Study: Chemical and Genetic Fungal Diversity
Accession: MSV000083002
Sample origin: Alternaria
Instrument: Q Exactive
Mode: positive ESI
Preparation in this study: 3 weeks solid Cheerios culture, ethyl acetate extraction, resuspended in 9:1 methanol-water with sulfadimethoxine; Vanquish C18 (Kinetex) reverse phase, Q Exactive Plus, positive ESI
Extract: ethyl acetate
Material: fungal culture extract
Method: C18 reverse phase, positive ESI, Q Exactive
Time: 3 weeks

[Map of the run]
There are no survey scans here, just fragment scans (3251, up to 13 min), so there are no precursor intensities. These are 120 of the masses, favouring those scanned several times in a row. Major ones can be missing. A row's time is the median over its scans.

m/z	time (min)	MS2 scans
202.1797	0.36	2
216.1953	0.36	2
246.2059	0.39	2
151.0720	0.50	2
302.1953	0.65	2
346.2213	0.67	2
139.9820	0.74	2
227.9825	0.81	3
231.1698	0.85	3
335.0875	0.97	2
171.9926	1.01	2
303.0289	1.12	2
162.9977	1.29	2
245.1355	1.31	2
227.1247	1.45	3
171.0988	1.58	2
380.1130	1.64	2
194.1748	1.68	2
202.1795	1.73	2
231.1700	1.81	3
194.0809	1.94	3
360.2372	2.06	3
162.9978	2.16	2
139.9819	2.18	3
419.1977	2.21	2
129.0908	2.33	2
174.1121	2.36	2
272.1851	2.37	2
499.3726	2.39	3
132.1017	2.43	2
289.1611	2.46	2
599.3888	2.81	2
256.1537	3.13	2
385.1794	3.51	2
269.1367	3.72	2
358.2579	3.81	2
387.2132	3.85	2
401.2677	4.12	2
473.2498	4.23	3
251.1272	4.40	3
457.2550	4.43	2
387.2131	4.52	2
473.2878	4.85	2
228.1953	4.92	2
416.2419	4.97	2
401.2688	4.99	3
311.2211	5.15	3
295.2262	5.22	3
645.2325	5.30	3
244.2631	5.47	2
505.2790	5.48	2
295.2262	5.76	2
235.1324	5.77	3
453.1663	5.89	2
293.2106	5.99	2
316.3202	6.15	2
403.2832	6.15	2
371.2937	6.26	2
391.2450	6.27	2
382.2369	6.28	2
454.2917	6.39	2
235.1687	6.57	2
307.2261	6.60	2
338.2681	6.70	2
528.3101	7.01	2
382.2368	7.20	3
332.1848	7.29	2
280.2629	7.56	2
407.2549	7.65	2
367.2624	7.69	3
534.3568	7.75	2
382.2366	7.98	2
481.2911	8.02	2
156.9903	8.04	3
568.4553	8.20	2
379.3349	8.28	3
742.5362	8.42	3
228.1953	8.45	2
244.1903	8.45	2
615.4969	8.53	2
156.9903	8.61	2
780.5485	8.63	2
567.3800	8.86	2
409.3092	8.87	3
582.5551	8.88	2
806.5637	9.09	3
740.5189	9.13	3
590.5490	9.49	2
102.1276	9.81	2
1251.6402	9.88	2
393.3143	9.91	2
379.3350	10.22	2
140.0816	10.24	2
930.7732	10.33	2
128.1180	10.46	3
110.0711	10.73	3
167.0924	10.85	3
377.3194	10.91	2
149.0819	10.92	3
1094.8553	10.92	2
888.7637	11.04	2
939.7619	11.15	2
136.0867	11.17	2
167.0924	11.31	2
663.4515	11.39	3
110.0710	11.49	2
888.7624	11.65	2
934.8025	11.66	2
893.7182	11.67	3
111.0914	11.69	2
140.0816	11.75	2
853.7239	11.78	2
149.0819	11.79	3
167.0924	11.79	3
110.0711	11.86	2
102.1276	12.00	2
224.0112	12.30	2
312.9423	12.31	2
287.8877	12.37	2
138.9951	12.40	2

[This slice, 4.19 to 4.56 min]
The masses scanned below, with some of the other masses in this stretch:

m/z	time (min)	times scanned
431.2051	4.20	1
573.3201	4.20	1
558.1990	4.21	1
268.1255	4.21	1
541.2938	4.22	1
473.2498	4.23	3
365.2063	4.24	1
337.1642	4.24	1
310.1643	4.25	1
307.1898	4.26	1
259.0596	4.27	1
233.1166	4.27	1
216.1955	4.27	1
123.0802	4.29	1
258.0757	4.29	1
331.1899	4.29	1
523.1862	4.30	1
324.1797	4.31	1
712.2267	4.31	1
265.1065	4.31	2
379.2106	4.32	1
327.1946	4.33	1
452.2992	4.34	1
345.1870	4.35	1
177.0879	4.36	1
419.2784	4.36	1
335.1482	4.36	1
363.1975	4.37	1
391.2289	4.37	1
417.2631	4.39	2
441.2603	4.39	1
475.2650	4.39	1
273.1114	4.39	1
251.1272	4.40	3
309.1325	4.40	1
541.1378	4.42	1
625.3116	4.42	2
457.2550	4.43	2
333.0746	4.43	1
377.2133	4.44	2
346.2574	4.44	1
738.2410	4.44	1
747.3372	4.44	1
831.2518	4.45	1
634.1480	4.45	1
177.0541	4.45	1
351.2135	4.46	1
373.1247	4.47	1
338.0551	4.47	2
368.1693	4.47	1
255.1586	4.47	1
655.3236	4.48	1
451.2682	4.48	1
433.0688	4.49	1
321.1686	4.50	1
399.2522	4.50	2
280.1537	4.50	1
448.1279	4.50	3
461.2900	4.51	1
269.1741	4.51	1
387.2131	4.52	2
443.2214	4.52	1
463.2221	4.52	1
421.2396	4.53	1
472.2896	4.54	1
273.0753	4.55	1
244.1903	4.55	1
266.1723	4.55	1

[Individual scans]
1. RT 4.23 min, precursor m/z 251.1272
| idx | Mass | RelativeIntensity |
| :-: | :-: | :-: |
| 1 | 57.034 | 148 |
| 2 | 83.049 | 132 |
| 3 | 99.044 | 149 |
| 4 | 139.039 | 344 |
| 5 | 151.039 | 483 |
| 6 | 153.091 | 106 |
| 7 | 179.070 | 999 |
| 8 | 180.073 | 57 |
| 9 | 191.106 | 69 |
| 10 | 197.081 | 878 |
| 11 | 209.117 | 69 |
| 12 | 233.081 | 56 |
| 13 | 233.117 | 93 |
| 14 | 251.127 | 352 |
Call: Composition C14H19O4+; not identified further.
Peak formulas, by exact mass: 251.127 = C14H19O4+ (precursor); 233.117 = C14H17O3+ (loss of H2O); 209.117 = C12H17O3+ (loss of C2H2O); 197.081 = C10H13O4+ (loss of C4H6); 191.106 = C12H15O2+ (loss of C2H4O2); 179.070 = C10H11O3+ (loss of C4H8O); 153.091 = C9H13O2+ (loss of C5H6O2); 151.039 = C8H7O3+; 139.039 = C7H7O3+; 99.044 = C5H7O2+; 83.049 = C5H7O+; 57.034 = C3H5O+

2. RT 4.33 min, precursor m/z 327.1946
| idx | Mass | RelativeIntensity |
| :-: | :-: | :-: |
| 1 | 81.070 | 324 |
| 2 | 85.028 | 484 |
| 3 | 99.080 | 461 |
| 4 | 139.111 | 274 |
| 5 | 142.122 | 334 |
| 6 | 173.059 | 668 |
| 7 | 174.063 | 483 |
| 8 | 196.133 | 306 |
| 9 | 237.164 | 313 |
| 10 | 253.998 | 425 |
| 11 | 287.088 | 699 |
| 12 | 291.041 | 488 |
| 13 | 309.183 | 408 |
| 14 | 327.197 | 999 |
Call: Composition C21H27O3+; not identified further.
Peak formulas, by exact mass: 327.197 = C21H27O3+ (precursor); 237.164 = C18H21+ (loss of C3H6O3); 173.059 = C11H9O2+; 139.111 = C9H15O+; 99.080 = C6H11O+; 85.028 = C4H5O2+; 81.070 = C6H9+

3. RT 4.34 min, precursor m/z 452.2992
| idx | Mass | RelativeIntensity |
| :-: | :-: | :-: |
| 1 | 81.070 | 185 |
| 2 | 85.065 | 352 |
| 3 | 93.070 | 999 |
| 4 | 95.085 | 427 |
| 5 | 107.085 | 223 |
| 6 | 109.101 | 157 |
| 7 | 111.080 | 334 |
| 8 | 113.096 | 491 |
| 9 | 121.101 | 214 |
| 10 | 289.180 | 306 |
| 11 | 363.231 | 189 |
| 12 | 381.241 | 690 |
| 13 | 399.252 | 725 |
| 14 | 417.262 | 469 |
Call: C25H42NO6+; most likely C25H38O6 as [M+NH4]+. No structure assigned.
Peak formulas, by exact mass: 417.262 = C25H37O5+ (loss of H2O + NH3); 399.252 = C25H35O4+ (loss of 2 H2O + NH3); 381.241 = C25H33O3+; 363.231 = C25H31O2+; 289.180 = C18H25O3+; 121.101 = C9H13+; 113.096 = C7H13O+; 111.080 = C7H11O+; 109.101 = C8H13+; 107.085 = C8H11+; 95.085 = C7H11+; 93.070 = C7H9+; 85.065 = C5H9O+; 81.070 = C6H9+

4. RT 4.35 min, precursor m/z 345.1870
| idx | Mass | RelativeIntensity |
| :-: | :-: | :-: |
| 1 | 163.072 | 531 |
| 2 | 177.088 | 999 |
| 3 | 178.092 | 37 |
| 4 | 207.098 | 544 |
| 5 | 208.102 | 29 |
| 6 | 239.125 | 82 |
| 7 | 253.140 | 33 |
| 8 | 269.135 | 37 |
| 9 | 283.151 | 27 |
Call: Composition C13H25N6O5+; not identified further. Another ion of the same compound would help confirm this.
Peak formulas, by exact mass: 239.125 = C9H15N6O2+; 177.088 = C7H9N6+; 163.072 = C6H7N6+

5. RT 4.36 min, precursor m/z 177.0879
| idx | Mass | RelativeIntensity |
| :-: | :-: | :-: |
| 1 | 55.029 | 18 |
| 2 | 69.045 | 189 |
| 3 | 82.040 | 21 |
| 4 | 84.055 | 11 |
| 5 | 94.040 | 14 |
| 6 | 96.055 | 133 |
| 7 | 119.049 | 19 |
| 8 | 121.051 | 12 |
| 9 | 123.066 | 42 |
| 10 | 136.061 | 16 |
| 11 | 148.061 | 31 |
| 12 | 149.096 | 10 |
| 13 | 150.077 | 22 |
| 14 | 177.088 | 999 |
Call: C7H9N6+; most likely C7H8N6 as [M+H]+. No structure assigned.
Peak formulas, by exact mass: 177.088 = C7H9N6+ (precursor); 150.077 = C6H8N5+ (loss of HCN); 148.061 = C6H6N5+ (loss of CH3N); 136.061 = C5H6N5+ (loss of C2H3N); 123.066 = C5H7N4+ (loss of C2H2N2); 121.051 = C5H5N4+ (loss of C2H4N2); 96.055 = C4H6N3+ (loss of C3H3N3); 94.040 = C4H4N3+ (loss of C3H5N3); 84.055 = C3H6N3+ (loss of C4H3N3); 82.040 = C3H4N3+ (loss of C4H5N3); 69.045 = C3H5N2+; 55.029 = C2H3N2+

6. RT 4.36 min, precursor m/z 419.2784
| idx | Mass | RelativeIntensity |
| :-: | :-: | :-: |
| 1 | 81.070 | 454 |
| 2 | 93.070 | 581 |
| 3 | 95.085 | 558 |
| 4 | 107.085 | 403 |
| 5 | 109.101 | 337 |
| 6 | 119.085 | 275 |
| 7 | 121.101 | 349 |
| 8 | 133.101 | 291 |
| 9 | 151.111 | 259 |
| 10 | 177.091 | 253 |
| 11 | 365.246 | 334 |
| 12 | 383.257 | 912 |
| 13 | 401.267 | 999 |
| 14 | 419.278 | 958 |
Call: C25H39O5+; most likely C25H38O5 as [M+H]+. No structure assigned.
Peak formulas, by exact mass: 419.278 = C25H39O5+ (precursor); 401.267 = C25H37O4+ (loss of H2O); 383.257 = C25H35O3+ (loss of 2 H2O); 365.246 = C25H33O2+ (loss of 3 H2O); 177.091 = C11H13O2+; 151.111 = C10H15O+; 133.101 = C10H13+; 121.101 = C9H13+; 119.085 = C9H11+; 109.101 = C8H13+; 107.085 = C8H11+; 95.085 = C7H11+; 93.070 = C7H9+; 81.070 = C6H9+

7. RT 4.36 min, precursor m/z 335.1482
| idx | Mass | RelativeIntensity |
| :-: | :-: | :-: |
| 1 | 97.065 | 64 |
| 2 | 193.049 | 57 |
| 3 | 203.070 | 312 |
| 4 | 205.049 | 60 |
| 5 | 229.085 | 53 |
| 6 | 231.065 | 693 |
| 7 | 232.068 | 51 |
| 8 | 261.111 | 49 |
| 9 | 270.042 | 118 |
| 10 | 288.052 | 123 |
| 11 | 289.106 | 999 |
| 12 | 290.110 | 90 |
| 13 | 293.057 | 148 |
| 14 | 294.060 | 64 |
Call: C18H23O6+; most likely C18H22O6 as [M+H]+. No structure assigned.
Peak formulas, by exact mass: 289.106 = C16H17O5+ (loss of C2H6O); 261.111 = C15H17O4+ (loss of C3H6O2); 231.065 = C13H11O4+; 229.085 = C14H13O3+; 205.049 = C11H9O4+; 203.070 = C12H11O3+; 193.049 = C10H9O4+; 97.065 = C6H9O+

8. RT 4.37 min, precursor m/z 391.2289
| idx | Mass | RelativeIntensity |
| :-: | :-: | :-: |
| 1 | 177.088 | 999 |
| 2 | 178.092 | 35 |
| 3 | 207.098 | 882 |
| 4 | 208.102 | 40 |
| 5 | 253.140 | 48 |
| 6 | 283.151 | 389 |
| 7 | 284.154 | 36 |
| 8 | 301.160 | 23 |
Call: Hexa(methoxymethyl)melamine, C15H30N6O6, [M+H]+, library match (level 2). SMILES COCN(COC)c1nc(N(COC)COC)nc(N(COC)COC)n1 Stereochemistry is not determined. (Organic nitrogen compounds > Organonitrogen compounds).
Peak formulas, by exact mass: 301.160 = C11H21N6O4+ (loss of C4H10O2); 207.098 = C8H11N6O+; 177.088 = C7H9N6+

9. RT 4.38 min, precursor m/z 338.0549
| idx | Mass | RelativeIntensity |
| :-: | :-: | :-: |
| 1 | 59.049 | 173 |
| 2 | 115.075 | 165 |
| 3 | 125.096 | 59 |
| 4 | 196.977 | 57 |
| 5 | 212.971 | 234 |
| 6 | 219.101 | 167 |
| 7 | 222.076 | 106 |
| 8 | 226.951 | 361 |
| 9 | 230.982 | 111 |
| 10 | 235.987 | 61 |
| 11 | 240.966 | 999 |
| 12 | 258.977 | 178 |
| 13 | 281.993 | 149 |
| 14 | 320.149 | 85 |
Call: Reads as inorganic or metal-containing ion.

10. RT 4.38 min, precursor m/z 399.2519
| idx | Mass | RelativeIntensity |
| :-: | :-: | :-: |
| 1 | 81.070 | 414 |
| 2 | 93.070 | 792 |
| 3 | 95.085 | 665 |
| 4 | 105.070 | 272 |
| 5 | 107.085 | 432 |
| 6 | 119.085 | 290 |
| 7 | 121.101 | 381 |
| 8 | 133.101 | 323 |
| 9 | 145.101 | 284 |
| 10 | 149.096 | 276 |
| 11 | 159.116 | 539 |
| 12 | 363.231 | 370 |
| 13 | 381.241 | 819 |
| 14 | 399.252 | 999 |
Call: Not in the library, but it fragments like terpestacin (CC1=CCC2(C)C(=O)C(=O)C(=C(C)CO)C2CCC(C)C(O)CCC(C)=CCC1) offset by -4.0313 = -H4. Ion C25H35O4+, neutral C25H34O4. The formula is firmer than the structure.
Peak formulas, by exact mass: 399.252 = C25H35O4+ (precursor); 381.241 = C25H33O3+ (loss of H2O); 363.231 = C25H31O2+ (loss of 2 H2O); 159.116 = C12H15+; 149.096 = C10H13O+; 145.101 = C11H13+; 133.101 = C10H13+; 121.101 = C9H13+; 119.085 = C9H11+; 107.085 = C8H11+; 105.070 = C8H9+; 95.085 = C7H11+; 93.070 = C7H9+; 81.070 = C6H9+

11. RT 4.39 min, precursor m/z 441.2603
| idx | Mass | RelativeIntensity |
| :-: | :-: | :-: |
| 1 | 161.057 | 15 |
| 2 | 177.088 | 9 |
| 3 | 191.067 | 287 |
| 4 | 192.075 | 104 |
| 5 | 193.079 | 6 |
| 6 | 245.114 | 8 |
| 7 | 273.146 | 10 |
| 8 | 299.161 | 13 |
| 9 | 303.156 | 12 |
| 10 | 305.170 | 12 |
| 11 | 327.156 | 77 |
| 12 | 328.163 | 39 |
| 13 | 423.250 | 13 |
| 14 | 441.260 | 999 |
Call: Appears at about the same time as scan 6, and together they fit one molecule, C25H38O5, as [M+H]+ there and [M+Na]+ here. That would make the ion C25H38NaO5+.
Peak formulas, by exact mass: 441.260 = C25H38NaO5+ (precursor); 423.250 = C25H36NaO4+ (loss of H2O); 327.156 = C18H24NaO4+; 303.156 = C16H24NaO4+; 299.161 = C17H24NaO3+; 191.067 = C9H12NaO3+; 161.057 = C8H10NaO2+

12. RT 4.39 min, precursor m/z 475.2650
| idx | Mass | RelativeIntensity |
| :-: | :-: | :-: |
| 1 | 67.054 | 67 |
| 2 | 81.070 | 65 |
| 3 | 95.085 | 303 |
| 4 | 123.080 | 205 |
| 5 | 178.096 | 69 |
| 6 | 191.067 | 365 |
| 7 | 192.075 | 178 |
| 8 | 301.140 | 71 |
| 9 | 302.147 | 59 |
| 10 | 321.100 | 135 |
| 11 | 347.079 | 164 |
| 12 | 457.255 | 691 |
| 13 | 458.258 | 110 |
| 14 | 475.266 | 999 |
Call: C25H40NaO7+; most likely C25H40O7 as [M+Na]+. No structure assigned.
Peak formulas, by exact mass: 475.266 = C25H40NaO7+ (precursor); 457.255 = C25H38NaO6+ (loss of H2O); 301.140 = C16H22NaO4+; 191.067 = C9H12NaO3+; 123.080 = C8H11O+; 95.085 = C7H11+; 81.070 = C6H9+; 67.054 = C5H7+

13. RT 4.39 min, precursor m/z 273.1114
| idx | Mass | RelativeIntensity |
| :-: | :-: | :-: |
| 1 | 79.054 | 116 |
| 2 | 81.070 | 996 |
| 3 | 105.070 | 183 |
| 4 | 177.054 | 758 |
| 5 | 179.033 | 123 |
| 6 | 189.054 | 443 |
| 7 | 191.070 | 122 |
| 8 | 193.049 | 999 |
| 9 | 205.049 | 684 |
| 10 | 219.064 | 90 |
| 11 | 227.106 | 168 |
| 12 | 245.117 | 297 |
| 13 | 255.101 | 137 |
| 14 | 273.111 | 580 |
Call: Composition C16H17O4+; not identified further.
Peak formulas, by exact mass: 273.111 = C16H17O4+ (precursor); 255.101 = C16H15O3+ (loss of H2O); 245.117 = C15H17O3+ (loss of CO); 227.106 = C15H15O2+ (loss of CH2O2); 219.064 = C12H11O4+ (loss of C4H6); 205.049 = C11H9O4+ (loss of C5H8); 193.049 = C10H9O4+ (loss of C6H8); 191.070 = C11H11O3+ (loss of C5H6O); 189.054 = C11H9O3+ (loss of C5H8O); 179.033 = C9H7O4+ (loss of C7H10); 177.054 = C10H9O3+ (loss of C6H8O); 105.070 = C8H9+; 81.070 = C6H9+; 79.054 = C6H7+

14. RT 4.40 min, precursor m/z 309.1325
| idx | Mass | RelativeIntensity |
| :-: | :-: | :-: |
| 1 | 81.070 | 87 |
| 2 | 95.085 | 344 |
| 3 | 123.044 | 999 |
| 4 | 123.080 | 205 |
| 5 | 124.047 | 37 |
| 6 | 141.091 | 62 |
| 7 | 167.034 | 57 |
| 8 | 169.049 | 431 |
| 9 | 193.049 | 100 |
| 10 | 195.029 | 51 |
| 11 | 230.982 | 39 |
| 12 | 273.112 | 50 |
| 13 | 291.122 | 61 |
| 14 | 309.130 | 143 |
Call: Tentatively 11-Hydroxycurvularin, CC1CCCC(O)CC(=O)c2c(O)cc(O)cc2CC(=O)O1 or a related isomer (C16H20O6, [M+H]+).
Chance of each structure for C16H20O6 [M+H]+: 11-Hydroxycurvularin, CC1CCCC(O)CC(=O)c2c(O)cc(O)cc2CC(=O)O1: 0.43; Sumalactone D, CC(O)C1CCCCC(=O)c2c(O)cc(O)cc2CC(=O)O1: 0.04; Curvulone C, CC1CCCC(CC(=O)c2c(O)cc(O)cc2CC(=O)O)O1: 0.03; not listed: 0.50
Peak formulas, by exact mass: 309.130 = C16H21O6+ (precursor); 291.122 = C16H19O5+ (loss of H2O); 273.112 = C16H17O4+ (loss of 2 H2O); 195.029 = C9H7O5+; 193.049 = C10H9O4+; 169.049 = C8H9O4+; 167.034 = C8H7O4+; 141.091 = C8H13O2+; 123.080 = C8H11O+; 123.044 = C7H7O2+; 95.085 = C7H11+; 81.070 = C6H9+

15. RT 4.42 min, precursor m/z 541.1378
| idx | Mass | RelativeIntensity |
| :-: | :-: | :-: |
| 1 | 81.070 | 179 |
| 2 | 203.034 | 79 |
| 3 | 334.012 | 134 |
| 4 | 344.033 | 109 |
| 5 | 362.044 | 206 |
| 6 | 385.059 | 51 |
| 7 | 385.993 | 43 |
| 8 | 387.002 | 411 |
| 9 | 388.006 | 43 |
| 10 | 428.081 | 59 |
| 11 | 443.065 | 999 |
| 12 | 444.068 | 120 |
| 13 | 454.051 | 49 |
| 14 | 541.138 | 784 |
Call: Fragments with one fitting formula: 81.070 C6H9+. Tentative formulas, best first: C25H25N4O8S+ 0.23. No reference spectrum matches.

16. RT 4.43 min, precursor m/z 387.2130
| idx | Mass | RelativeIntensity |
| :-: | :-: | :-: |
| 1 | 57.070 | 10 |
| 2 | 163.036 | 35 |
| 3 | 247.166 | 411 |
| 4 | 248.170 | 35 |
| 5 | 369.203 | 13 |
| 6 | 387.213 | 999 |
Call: C21H32NaO5+; most likely C21H32O5 as [M+Na]+. No structure assigned.
Chance of each structure for C21H32O5 [M+Na]+: Talarolutin B, CC1CC(=O)C2=C(O1)OC1(C)CCC3C(C)(C)C(O)CC(O)C3(C)C1C2: 0.22; Tricycloalternarene 6a, CC(CCC(O)C(C)(C)O)C1=CCC2(C)OC3=C(CC12)C(=O)CCC3O: 0.11; Tricycloalternarene E, CC(CO)CCCC(C)C1=CCC2(C)OC3=C(CC12O)C(=O)C(O)CC3: 0.11; Tricycloalternarene 6b, CC(CCC(O)C(C)(C)O)C1=CCC2(C)OC3=C(CC12)C(=O)C(O)CC3: 0.08; not listed: 0.48
Peak formulas, by exact mass: 387.213 = C21H32NaO5+ (precursor); 247.166 = C14H24NaO2+; 163.036 = C7H8NaO3+

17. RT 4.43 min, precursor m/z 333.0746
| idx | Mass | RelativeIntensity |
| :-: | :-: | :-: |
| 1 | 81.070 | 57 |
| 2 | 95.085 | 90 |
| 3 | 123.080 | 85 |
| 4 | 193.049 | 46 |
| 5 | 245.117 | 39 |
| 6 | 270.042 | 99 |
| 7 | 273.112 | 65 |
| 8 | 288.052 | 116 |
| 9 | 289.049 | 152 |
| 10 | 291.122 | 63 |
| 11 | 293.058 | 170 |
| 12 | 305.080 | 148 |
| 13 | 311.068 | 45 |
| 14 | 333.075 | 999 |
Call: Ion formula probably C20H13O5+.

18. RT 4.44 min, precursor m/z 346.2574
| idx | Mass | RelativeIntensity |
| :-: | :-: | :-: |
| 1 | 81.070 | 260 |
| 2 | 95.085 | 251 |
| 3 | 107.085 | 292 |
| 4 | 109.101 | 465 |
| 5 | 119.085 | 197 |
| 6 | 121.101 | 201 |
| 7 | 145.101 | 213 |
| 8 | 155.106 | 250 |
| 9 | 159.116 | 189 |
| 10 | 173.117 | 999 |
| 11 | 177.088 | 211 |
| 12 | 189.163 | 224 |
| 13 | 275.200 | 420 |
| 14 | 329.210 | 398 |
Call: C18H36NO5+; most likely C18H32O5 as [M+NH4]+. No structure assigned. Likely class: Fatty Acyls.
Peak formulas, by exact mass: 275.200 = C18H27O2+; 189.163 = C14H21+; 173.117 = C9H17O3+; 159.116 = C12H15+; 155.106 = C9H15O2+; 145.101 = C11H13+; 121.101 = C9H13+; 119.085 = C9H11+; 109.101 = C8H13+; 107.085 = C8H11+; 95.085 = C7H11+; 81.070 = C6H9+

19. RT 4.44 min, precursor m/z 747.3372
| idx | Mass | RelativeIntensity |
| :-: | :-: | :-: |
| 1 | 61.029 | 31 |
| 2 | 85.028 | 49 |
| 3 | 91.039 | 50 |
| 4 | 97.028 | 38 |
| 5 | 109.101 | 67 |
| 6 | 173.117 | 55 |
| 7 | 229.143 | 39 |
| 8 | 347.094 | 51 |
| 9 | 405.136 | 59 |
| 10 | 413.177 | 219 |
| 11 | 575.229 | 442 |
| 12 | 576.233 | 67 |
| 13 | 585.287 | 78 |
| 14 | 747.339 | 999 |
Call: C33H56NaO17+; most likely C33H56O17 as [M+Na]+. No structure assigned.
Peak formulas, by exact mass: 747.339 = C33H56NaO17+ (precursor); 585.287 = C27H46NaO12+; 575.229 = C24H40NaO14+; 413.177 = C18H30NaO9+; 405.136 = C15H26NaO11+; 347.094 = C12H20NaO10+; 229.143 = C12H21O4+; 173.117 = C9H17O3+; 109.101 = C8H13+; 97.028 = C5H5O2+; 91.039 = C3H7O3+; 85.028 = C4H5O2+; 61.029 = C2H5O2+

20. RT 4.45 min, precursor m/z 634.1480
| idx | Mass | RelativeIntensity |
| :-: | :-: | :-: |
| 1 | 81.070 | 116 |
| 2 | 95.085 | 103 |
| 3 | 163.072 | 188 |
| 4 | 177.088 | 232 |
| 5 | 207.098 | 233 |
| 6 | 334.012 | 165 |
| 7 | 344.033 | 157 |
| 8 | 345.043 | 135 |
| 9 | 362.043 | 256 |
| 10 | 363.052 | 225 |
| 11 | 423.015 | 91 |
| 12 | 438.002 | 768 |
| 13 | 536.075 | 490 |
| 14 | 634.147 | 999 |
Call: Fragments with one fitting formula: 95.085 C7H11+, 81.070 C6H9+. Formula: undetermined. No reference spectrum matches.

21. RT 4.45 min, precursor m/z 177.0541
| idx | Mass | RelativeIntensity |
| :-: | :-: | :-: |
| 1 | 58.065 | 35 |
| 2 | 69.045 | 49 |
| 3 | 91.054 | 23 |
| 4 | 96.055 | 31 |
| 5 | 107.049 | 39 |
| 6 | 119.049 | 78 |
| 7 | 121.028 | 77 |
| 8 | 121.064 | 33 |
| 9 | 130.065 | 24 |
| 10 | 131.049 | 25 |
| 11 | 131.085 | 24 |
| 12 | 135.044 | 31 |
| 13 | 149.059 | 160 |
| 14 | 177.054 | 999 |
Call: Ion formula probably C10H9O3+.
Peak formulas, by exact mass: 177.054 = C10H9O3+ (precursor); 149.059 = C9H9O2+ (loss of CO); 135.044 = C8H7O2+ (loss of C2H2O); 131.049 = C9H7O+ (loss of CH2O2); 121.064 = C8H9O+ (loss of C2O2); 121.028 = C7H5O2+ (loss of C3H4O); 119.049 = C8H7O+ (loss of C2H2O2); 107.049 = C7H7O+ (loss of C3H2O2); 91.054 = C7H7+ (loss of C3H2O3)

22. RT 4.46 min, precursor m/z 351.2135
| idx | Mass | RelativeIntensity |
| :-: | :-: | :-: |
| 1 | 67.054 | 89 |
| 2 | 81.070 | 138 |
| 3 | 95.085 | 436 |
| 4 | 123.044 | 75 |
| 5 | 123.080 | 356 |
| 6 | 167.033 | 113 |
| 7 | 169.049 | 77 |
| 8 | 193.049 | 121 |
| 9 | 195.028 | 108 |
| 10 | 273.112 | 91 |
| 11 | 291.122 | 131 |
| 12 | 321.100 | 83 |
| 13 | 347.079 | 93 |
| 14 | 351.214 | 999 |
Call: Elutes with scan 18, and the two masses fit one molecule, C18H32O5, as [M+NH4]+ there and [M+Na]+ here. So this ion is probably C18H32NaO5+.
Peak formulas, by exact mass: 351.214 = C18H32NaO5+ (precursor); 169.049 = C8H9O4+; 123.080 = C8H11O+; 123.044 = C7H7O2+; 95.085 = C7H11+; 81.070 = C6H9+; 67.054 = C5H7+

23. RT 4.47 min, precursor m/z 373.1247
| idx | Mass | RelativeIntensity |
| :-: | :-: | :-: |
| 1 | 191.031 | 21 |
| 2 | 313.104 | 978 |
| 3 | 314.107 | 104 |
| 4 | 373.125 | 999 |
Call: C18H22NaO7+; most likely C18H22O7 as [M+Na]+. No structure assigned.
Chance of each structure for C18H22O7 [M+Na]+: Alterchromanone A, CC(=O)OC(C)CCCC1CC(=O)c2c(CC(=O)O)cc(O)cc2O1: 0.09; CC(=O)OC1CCCC(C)OC(=O)Cc2cc(O)cc(O)c2C(=O)C1 (in silico): 0.04; not listed: 0.87
Peak formulas, by exact mass: 373.125 = C18H22NaO7+ (precursor); 313.104 = C16H18NaO5+ (loss of C2H4O2)

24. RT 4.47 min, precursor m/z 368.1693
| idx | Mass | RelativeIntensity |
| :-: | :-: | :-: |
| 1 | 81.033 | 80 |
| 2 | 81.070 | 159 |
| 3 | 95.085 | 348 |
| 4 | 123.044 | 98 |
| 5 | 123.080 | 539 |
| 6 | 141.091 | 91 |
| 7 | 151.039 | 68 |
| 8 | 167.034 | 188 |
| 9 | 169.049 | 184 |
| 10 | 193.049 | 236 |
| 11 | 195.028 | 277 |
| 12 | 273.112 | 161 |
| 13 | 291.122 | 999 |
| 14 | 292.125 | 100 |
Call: Appears at about the same time as scan 23, and together they fit one molecule, C18H22O7, as [M+Na]+ there and [M+NH4]+ here. The ion is then C18H26NO7+.
Chance of each structure for C18H22O7 [M+NH4]+: CC(=O)OC1CCCC(C)OC(=O)Cc2cc(O)cc(O)c2C(=O)C1 (in silico): 0.15; Alterchromanone A, CC(=O)OC(C)CCCC1CC(=O)c2c(CC(=O)O)cc(O)cc2O1: 0.06; not listed: 0.79
Peak formulas, by exact mass: 291.122 = C16H19O5+ (loss of C2H7NO2); 273.112 = C16H17O4+; 195.028 = C9H7O5+; 193.049 = C10H9O4+; 169.049 = C8H9O4+; 167.034 = C8H7O4+; 151.039 = C8H7O3+; 141.091 = C8H13O2+; 123.080 = C8H11O+; 123.044 = C7H7O2+; 95.085 = C7H11+; 81.070 = C6H9+; 81.033 = C5H5O+

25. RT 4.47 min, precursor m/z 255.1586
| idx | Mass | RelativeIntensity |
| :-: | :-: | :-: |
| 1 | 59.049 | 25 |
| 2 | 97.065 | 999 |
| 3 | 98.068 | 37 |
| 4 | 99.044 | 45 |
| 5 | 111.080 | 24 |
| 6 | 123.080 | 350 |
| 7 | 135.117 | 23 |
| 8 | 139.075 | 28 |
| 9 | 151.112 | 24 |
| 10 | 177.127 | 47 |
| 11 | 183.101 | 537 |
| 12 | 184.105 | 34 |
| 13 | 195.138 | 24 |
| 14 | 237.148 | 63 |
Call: Ion formula probably C14H23O4+.
Peak formulas, by exact mass: 237.148 = C14H21O3+ (loss of H2O); 183.101 = C10H15O3+ (loss of C4H8O); 177.127 = C12H17O+ (loss of C2H6O3); 123.080 = C8H11O+; 99.044 = C5H7O2+; 97.065 = C6H9O+

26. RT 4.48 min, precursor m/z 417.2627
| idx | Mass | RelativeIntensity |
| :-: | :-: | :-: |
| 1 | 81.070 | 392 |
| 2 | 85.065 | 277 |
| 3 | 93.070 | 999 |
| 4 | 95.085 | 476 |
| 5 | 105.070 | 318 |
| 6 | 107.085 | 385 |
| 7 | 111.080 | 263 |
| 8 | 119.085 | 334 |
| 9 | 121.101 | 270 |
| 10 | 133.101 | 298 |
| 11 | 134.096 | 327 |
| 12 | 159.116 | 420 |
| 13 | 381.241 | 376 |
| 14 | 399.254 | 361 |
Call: Appears at about the same time as scan 3, and together they fit one molecule, C25H38O6, as [M+NH4]+ there and [M+H-H2O]+ here. That would make the ion C25H37O5+.
Peak formulas, by exact mass: 399.254 = C25H35O4+ (loss of H2O); 381.241 = C25H33O3+ (loss of 2 H2O); 159.116 = C12H15+; 133.101 = C10H13+; 121.101 = C9H13+; 119.085 = C9H11+; 111.080 = C7H11O+; 107.085 = C8H11+; 105.070 = C8H9+; 95.085 = C7H11+; 93.070 = C7H9+; 85.065 = C5H9O+; 81.070 = C6H9+

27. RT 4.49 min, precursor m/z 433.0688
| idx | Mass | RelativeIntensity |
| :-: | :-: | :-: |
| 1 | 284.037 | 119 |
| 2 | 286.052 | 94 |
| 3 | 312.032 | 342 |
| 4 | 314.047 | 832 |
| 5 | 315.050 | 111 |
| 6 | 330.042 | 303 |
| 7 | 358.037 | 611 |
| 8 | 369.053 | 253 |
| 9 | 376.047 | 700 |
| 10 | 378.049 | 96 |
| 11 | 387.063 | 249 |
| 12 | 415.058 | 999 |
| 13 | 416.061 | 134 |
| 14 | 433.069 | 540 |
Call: Likely iron adduct ion: FeC18H21N2O7+.

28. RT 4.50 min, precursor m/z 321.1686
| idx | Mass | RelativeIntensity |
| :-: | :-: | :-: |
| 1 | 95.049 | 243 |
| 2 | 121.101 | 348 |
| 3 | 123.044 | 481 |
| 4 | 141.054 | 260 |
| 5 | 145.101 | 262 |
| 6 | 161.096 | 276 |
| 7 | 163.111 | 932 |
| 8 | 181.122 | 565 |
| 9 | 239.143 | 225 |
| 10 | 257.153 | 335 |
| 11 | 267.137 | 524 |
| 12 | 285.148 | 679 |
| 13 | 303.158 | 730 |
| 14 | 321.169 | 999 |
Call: C18H25O5+; most likely C18H24O5 as [M+H]+. No structure assigned.
Chance of each structure for C18H24O5 [M+H]+: CC12CCC3C(CCC4(O)C(O)C(=O)C=CC34O)C1CCC2=O: 0.04; Tricycloalternarene L, CC(CCC(=O)O)C1=CCC2(C)OC3=C(CC12)C(=O)CCC3O: 0.03; Tricycloalternarene a, CC(CCC(=O)O)C1=CCC2(C)OC3=C(CC12)C(=O)C(O)CC3: 0.03; not listed: 0.90
Peak formulas, by exact mass: 321.169 = C18H25O5+ (precursor); 303.158 = C18H23O4+ (loss of H2O); 285.148 = C18H21O3+ (loss of 2 H2O); 267.137 = C18H19O2+ (loss of 3 H2O); 257.153 = C17H21O2+ (loss of CH2O2 + H2O); 239.143 = C17H19O+; 181.122 = C11H17O2+; 163.111 = C11H15O+; 161.096 = C11H13O+; 145.101 = C11H13+; 141.054 = C7H9O3+; 123.044 = C7H7O2+; 121.101 = C9H13+; 95.049 = C6H7O+

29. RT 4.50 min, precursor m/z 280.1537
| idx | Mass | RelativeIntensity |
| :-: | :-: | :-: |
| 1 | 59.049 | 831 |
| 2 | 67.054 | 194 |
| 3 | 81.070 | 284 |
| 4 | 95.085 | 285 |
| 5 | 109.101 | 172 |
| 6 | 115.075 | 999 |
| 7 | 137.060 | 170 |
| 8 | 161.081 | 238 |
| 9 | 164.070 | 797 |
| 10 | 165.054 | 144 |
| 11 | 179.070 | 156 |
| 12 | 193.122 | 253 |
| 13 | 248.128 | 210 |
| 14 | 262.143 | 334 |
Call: Composition C15H22NO4+; not identified further. Likely class: Benzene and substituted derivatives.
Peak formulas, by exact mass: 262.143 = C15H20NO3+ (loss of H2O); 248.128 = C14H18NO3+ (loss of CH4O); 193.122 = C12H17O2+ (loss of C3H5NO2); 179.070 = C10H11O3+; 165.054 = C9H9O3+; 164.070 = C9H10NO2+; 161.081 = C7H13O4+; 137.060 = C8H9O2+; 115.075 = C6H11O2+; 109.101 = C8H13+; 95.085 = C7H11+; 81.070 = C6H9+; 67.054 = C5H7+; 59.049 = C3H7O+

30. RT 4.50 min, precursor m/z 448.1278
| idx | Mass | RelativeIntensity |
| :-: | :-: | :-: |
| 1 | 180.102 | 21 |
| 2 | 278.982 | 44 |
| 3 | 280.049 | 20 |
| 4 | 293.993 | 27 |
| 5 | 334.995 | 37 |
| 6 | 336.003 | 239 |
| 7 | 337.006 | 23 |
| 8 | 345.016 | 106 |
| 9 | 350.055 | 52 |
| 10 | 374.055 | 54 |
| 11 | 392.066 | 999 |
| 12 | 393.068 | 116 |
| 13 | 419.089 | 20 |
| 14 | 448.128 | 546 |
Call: Reads as metal adduct ion.

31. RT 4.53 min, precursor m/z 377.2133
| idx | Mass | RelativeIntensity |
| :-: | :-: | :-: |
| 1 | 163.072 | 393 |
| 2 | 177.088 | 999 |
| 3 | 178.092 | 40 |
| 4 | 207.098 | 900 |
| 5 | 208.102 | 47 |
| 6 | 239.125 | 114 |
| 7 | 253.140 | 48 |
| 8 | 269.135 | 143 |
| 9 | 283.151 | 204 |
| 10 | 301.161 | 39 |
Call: [M+H]+ of C14H28N6O6; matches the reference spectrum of COCN(CO)c1nc(N(COC)COC)nc(N(COC)COC)n1.
Peak formulas, by exact mass: 301.161 = C11H21N6O4+ (loss of C3H8O2); 283.151 = C11H19N6O3+; 207.098 = C8H11N6O+; 177.088 = C7H9N6+; 163.072 = C6H7N6+

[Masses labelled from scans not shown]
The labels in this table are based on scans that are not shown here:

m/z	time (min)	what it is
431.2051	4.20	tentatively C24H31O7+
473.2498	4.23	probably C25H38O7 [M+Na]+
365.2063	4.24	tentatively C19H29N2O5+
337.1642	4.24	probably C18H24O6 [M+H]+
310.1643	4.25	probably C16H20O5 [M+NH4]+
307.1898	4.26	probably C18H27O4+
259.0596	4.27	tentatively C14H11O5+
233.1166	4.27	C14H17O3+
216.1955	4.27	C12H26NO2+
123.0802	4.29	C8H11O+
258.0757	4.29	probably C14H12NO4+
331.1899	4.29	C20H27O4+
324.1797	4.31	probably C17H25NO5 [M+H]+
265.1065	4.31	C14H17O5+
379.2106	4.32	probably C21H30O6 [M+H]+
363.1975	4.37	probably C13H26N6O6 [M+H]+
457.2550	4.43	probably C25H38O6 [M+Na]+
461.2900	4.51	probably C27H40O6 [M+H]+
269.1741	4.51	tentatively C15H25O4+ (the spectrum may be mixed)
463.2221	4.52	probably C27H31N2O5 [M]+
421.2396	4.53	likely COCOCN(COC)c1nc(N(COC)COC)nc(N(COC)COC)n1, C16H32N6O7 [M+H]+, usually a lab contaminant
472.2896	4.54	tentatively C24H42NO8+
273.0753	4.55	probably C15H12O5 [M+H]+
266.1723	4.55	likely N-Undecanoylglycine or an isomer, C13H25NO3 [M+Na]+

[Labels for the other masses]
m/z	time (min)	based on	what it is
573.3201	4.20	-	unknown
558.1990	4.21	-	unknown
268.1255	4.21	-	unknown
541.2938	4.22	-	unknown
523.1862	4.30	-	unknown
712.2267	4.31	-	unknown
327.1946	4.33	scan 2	C21H27O3+
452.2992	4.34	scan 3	probably C25H38O6 [M+NH4]+
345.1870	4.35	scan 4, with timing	probably [M+H-H2O]+ of the molecule that gives 363.1975 (C13H26N6O6)
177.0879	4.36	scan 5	probably C7H8N6 [M+H]+
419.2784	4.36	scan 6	probably C25H38O5 [M+H]+
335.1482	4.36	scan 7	probably C18H22O6 [M+H]+
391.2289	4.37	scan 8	putatively Hexa(methoxymethyl)melamine, C15H30N6O6 [M+H]+, usually a lab contaminant
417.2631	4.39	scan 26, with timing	probably [M+H-H2O]+ of the molecule that gives 452.2992 (C25H38O6)
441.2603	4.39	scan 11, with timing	probably [M+Na]+ of the molecule that gives 419.2784 (C25H38O5)
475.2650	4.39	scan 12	probably C25H40O7 [M+Na]+
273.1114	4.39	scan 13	C16H17O4+
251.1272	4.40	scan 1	C14H19O4+
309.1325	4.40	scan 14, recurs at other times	tentatively 11-Hydroxycurvularin or an isomer, C16H20O6 [M+H]+ (perhaps background, or a peak's tail)
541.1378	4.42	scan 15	unknown
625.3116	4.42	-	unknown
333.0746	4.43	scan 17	tentatively C20H13O5+
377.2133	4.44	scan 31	putatively COCN(CO)c1nc(N(COC)COC)nc(N(COC)COC)n1, C14H28N6O6 [M+H]+, usually a lab contaminant
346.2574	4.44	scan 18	probably C18H32O5 [M+NH4]+
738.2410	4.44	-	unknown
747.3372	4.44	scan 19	probably C33H56O17 [M+Na]+
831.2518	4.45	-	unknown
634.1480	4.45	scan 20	unknown
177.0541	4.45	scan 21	tentatively C10H9O3+
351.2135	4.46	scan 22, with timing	probably [M+Na]+ of the molecule that gives 346.2574 (C18H32O5)
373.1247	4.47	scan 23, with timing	probably [M+Na]+ of the molecule that gives 368.1693 (C18H22O7)
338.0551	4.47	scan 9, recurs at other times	probably an inorganic or metal-containing ion (perhaps background, or a peak's tail)
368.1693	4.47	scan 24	probably C18H22O7 [M+NH4]+
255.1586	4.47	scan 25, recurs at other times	tentatively C14H23O4+ (perhaps background, or a peak's tail)
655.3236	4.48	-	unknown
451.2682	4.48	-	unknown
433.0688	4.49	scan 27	probably an iron adduct ion
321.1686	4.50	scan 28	probably C18H24O5 [M+H]+
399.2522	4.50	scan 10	C25H35O4+
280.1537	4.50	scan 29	C15H22NO4+
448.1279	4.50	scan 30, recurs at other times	probably a metal adduct ion (perhaps background, or a peak's tail)
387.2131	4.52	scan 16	probably C21H32O5 [M+Na]+
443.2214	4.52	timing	probably [M+Na]+ of the molecule that gives 421.2396 (likely COCOCN(COC)c1nc(N(COC)COC)nc(N(COC)COC)n1), usually a lab contaminant
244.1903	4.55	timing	probably [M+H]+ of the molecule that gives 266.1723 (likely N-Undecanoylglycine or an isomer)

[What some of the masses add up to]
- At 4.34 min, 2 masses probably come from one molecule, C25H38O6: 452.2992 [M+NH4]+ and 417.2631 [M+H-H2O]+.
- At 4.36 min, 2 masses probably come from one molecule, C25H38O5: 419.2784 [M+H]+ and 441.2603 [M+Na]+.
- At 4.37 min, 2 masses probably come from one molecule, C13H26N6O6: 363.1975 [M+H]+ and 345.1870 [M+H-H2O]+.
- At 4.44 min, 2 masses probably come from one molecule, C18H32O5: 346.2574 [M+NH4]+ and 351.2135 [M+Na]+.
- At 4.47 min, 2 masses probably come from one molecule, C18H22O7: 368.1693 [M+NH4]+ and 373.1247 [M+Na]+.
- At 4.53 min, 2 masses probably come from one molecule, likely COCOCN(COC)c1nc(N(COC)COC)nc(N(COC)COC)n1 (C16H32N6O7), usually a lab contaminant: 421.2396 [M+H]+ and 443.2214 [M+Na]+.
- At 4.55 min, 2 masses probably come from one molecule, likely N-Undecanoylglycine or an isomer (C13H25NO3): 266.1723 [M+Na]+ and 244.1903 [M+H]+.